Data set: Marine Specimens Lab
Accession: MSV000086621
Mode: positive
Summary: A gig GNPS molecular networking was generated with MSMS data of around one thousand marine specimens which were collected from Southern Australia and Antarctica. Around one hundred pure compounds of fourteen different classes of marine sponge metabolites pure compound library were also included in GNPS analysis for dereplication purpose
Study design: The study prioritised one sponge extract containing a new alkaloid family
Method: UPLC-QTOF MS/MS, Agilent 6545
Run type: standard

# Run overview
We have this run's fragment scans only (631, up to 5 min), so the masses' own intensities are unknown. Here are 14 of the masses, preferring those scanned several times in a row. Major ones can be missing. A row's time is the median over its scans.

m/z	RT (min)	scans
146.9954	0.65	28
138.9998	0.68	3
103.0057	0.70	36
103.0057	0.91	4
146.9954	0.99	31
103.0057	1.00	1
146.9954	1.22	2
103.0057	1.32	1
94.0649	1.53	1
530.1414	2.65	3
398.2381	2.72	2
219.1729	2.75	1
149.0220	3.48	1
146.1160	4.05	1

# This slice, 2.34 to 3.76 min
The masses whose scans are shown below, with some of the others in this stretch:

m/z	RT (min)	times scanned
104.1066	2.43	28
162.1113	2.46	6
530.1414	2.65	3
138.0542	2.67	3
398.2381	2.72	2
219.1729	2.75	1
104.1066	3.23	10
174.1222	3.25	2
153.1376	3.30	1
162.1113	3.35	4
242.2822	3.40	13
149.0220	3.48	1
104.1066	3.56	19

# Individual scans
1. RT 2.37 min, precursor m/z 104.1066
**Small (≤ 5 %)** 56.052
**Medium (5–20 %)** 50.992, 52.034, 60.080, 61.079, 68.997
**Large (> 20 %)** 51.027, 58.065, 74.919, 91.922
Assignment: The ion is C5H14NO+. This scan alone may not settle the call. Much of the strong signal is not assigned to this ion.

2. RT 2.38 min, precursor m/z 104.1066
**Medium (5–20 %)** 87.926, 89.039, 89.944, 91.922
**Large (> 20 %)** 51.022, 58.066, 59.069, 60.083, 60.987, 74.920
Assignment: The ion is C5H14NO+. This scan alone may not settle the call.

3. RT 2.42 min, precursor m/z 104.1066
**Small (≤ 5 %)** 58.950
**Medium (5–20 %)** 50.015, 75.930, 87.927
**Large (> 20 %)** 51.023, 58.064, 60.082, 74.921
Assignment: The ion is C5H14NO+.

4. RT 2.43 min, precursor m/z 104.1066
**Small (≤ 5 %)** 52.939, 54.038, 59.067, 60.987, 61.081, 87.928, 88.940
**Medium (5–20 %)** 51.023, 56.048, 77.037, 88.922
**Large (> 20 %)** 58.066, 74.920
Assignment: The ion is C5H14NO+. (p = 0.98). Likely class: Organonitrogen compounds. This scan alone may not settle the call.
Fragment ions:
58.066 C3H8N+

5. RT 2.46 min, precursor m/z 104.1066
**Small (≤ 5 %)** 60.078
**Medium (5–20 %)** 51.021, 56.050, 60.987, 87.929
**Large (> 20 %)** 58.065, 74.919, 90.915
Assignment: The ion is C5H14NO+. (p = 0.98). Likely class: Organonitrogen compounds. This scan alone may not settle the call.
Fragment ions:
56.050 C3H6N+
58.065 C3H8N+

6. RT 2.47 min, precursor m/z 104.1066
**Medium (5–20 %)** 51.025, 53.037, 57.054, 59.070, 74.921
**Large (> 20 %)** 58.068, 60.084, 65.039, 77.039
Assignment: The ion is C5H14NO+. This scan alone may not settle the call. Much of the strong signal is not assigned to this ion.

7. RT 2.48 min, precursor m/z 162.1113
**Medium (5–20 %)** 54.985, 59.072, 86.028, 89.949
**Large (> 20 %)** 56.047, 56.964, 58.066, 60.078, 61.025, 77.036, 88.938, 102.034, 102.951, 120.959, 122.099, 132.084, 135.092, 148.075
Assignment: The ion is C7H16NO3+. This scan alone may not settle the call. Much of the strong signal is not assigned to this ion.

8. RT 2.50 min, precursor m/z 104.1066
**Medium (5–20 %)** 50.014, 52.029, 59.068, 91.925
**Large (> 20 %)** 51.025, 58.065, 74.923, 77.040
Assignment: Likely Choline, C[N+](C)(C)CCO (C5H14NO, [M]+). (p = 0.80). Likely class: Organonitrogen compounds. This scan alone may not settle the call.
Ranked candidates for C5H14NO [M]+:
Choline, C[N+](C)(C)CCO 0.80
none of these 0.20
Fragment ions:
58.065 C3H8N+ dimethyliminium

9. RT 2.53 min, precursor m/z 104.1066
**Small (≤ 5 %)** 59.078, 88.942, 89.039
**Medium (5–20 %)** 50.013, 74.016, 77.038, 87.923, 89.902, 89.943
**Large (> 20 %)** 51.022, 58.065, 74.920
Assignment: The ion is C5H14NO+. (p = 0.98). Likely class: Organonitrogen compounds. This scan alone may not settle the call.
Fragment ions:
58.065 C3H8N+

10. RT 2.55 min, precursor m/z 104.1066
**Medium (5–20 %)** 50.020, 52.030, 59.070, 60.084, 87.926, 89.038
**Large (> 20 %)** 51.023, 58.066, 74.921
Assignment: The ion is C5H14NO+.

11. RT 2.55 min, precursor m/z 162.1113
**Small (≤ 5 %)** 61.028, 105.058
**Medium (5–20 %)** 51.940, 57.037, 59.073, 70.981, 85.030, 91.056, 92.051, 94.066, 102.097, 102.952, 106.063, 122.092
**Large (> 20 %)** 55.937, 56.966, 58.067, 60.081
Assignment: Tentative composition C7H16NO3+. Much of the strong signal is not assigned to this ion.

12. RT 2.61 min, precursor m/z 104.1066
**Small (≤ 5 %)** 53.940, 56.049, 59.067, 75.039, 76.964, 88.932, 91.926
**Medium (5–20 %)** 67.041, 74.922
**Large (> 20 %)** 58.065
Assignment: The ion is C5H14NO+. (p = 0.98). Likely class: Organonitrogen compounds. This scan alone may not settle the call.
Fragment ions:
58.065 C3H8N+

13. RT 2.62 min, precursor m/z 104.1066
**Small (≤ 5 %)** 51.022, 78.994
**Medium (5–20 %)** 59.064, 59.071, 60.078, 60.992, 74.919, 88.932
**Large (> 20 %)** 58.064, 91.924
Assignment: The ion is C5H14NO+. (p = 0.98). Likely class: Organonitrogen compounds. This scan alone may not settle the call.
Fragment ions:
58.064 C3H8N+

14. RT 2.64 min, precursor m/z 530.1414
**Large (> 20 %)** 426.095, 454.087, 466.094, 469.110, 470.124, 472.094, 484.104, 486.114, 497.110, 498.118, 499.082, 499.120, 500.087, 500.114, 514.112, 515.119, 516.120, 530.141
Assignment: Tentative composition C29H24NO9+. (p = 0.55). Likely class: Pyrroles.
Fragment ions:
426.095 C25H16NO6+
454.087 C26H16NO7+
466.094 C27H16NO7+
470.124 C27H20NO7+
484.104 C27H18NO8+
486.114 C27H20NO8+
498.118 C28H20NO8+
514.112 C28H20NO9+
530.141 precursor

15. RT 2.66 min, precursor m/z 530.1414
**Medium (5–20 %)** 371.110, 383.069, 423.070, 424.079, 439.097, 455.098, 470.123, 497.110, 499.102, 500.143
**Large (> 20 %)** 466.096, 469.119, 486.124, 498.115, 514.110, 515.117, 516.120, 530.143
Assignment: Tentative composition C29H24NO9+. (p = 0.53). Likely class: Pyrroles.
Ranked candidates for C29H23NO9 [M+H]+:
COc1ccc(-c2c3c4cc(OC)c(O)cc4oc(=O)c3n3ccc4c(O)c(OC)c(OC)cc4c23)cc1O 0.14
COc1cc(-c2c3c4cc(OC)c(O)cc4oc(=O)c3n3ccc4c(O)c(OC)c(OC)cc4c23)ccc1O 0.08
none of these 0.78
Fragment ions:
371.110 C20H19O7+
423.070 C22H15O9+
424.079 C25H14NO6+
466.096 C27H16NO7+
498.115 C28H20NO8+
499.102 C28H19O9+
514.110 C28H20NO9+
530.143 precursor

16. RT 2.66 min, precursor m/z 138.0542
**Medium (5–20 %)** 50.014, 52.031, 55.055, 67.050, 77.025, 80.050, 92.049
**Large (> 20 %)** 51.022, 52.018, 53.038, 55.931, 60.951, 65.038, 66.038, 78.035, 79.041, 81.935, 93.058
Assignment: The ion is C7H8NO2+. (p = 1.00). Likely class: Pyridines and derivatives.
Fragment ions:
51.022 C4H3+
52.018 C3H2N+
53.038 C4H5+
55.055 C4H7+
65.038 C5H5+
80.050 C5H6N+
92.049 C6H6N+

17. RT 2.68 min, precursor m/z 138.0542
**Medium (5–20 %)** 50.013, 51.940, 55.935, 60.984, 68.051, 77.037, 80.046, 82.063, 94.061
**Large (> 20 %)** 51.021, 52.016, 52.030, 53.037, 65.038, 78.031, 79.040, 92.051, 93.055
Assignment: The ion is C7H8NO2+. This scan alone may not settle the call.

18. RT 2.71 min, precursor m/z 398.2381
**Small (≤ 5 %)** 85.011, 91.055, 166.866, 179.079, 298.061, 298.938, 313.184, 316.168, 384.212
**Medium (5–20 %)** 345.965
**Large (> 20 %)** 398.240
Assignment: Tentative composition C21H33N3NaO3+. This ion alone may not settle the call.

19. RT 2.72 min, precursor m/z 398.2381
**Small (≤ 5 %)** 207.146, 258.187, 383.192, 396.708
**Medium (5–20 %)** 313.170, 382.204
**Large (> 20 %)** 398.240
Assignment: The ion is C21H33N3NaO3+. This ion alone may not settle the call.

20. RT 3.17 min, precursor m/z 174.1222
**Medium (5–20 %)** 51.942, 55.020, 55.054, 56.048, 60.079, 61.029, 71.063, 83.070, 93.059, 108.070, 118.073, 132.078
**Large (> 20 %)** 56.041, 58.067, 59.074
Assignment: Low-mass fragments fit 61.029 C2H5O2+, 55.054 C4H7+.

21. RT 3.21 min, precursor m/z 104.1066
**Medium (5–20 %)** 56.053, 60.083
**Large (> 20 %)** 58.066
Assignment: Best structure, with high confidence: Choline, C[N+](C)(C)CCO (C5H14NO, [M]+). (p = 0.91). Likely class: Organonitrogen compounds.
Ranked candidates for C5H14NO [M]+:
Choline, C[N+](C)(C)CCO 0.91
none of these 0.09
Fragment ions:
58.066 C3H8N+ dimethyliminium

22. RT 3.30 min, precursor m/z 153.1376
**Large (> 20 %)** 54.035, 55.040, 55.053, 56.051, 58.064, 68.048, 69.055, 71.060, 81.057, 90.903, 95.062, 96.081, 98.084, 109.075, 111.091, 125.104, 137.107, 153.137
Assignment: The ion is C9H17N2+. (p = 0.97). Likely class: Azepanes. This scan alone may not settle the call.
Fragment ions:
54.035 C3H4N+
55.053 C4H7+
56.051 C3H6N+
71.060 C3H7N2+
95.062 C5H7N2+
96.081 C6H10N+
109.075 C6H9N2+
111.091 C6H11N2+
137.107 C8H13N2+
153.137 precursor

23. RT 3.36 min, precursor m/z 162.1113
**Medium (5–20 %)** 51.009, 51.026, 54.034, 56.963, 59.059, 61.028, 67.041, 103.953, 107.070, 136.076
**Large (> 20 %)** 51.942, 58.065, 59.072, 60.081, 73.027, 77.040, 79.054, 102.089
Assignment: Tentative composition C7H16NO3+. (p = 0.79).
Fragment ions:
54.034 C3H4N+
58.065 C3H8N+
60.081 C3H10N+
61.028 C2H5O2+
77.040 C6H5+
79.054 C6H7+
107.070 C4H11O3+

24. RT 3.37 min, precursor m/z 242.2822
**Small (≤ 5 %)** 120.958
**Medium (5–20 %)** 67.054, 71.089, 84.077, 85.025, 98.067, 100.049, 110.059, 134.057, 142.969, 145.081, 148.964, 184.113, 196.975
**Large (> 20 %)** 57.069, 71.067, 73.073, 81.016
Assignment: Tentative composition C16H36N+. Much of the strong signal is not assigned to this ion.

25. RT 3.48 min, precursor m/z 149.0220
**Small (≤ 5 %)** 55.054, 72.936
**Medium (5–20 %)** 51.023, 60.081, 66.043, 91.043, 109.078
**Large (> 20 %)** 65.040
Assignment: Ranked ion formulas (unconfirmed): C8H5O3+, score 0.70. Top candidate: [M+H]+ of C8H4O3. Assuming C8H5O3+: fragment formulas: 65.040 C5H5+, 51.023 C4H3+.

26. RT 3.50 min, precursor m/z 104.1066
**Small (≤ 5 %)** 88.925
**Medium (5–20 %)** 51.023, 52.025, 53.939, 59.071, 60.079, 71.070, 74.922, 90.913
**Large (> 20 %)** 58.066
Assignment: The ion is C5H14NO+. (p = 0.98). Likely class: Organonitrogen compounds. This scan alone may not settle the call.
Fragment ions:
58.066 C3H8N+

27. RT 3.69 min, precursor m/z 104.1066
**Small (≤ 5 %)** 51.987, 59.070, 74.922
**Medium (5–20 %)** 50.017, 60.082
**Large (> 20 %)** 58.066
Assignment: Best structure, with high confidence: Choline, C[N+](C)(C)CCO (C5H14NO, [M]+). (p = 0.90). Likely class: Organonitrogen compounds.
Ranked candidates for C5H14NO [M]+:
Choline, C[N+](C)(C)CCO 0.90
none of these 0.10
Fragment ions:
58.066 C3H8N+ dimethyliminium
60.082 C3H10N+ protonated trimethylamine

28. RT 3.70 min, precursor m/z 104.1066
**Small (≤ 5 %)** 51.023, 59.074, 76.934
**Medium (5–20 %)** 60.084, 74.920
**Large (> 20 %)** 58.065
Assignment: The ion is C5H14NO+. (p = 1.00). Likely class: Organonitrogen compounds.
Fragment ions:
58.065 C3H8N+

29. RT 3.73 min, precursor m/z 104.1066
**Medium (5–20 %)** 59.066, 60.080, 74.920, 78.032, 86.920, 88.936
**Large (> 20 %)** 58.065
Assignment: The ion is C5H14NO+. (p = 1.00). Likely class: Organonitrogen compounds.
Fragment ions:
58.065 C3H8N+
60.080 C3H10N+

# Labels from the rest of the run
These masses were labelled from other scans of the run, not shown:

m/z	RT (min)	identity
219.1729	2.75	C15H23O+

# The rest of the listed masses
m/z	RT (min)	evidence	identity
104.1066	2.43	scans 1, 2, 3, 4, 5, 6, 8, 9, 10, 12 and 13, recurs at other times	likely Choline, C5H14NO [M]+ (perhaps background, or a peak's tail)
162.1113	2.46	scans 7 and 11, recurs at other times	probably C7H16NO3+ (the spectrum may be mixed) (perhaps background, or a peak's tail)
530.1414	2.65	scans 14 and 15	tentatively C29H24NO9+
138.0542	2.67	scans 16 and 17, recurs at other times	C7H8NO2+ (perhaps background, or a peak's tail)
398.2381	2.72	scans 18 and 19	tentatively C21H33N3NaO3+
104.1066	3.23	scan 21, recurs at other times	Choline, C5H14NO [M]+ (perhaps background, or a peak's tail)
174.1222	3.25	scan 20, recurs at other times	unassigned (perhaps background, or a peak's tail)
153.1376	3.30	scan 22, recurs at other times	probably C9H17N2+ (perhaps background, or a peak's tail)
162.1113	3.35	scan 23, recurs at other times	tentatively C7H16NO3+ (perhaps background, or a peak's tail)
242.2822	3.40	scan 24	tentatively C16H36N+ (the spectrum may be mixed)
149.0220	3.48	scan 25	unassigned
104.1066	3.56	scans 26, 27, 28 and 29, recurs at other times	Choline, C5H14NO [M]+ (perhaps background, or a peak's tail)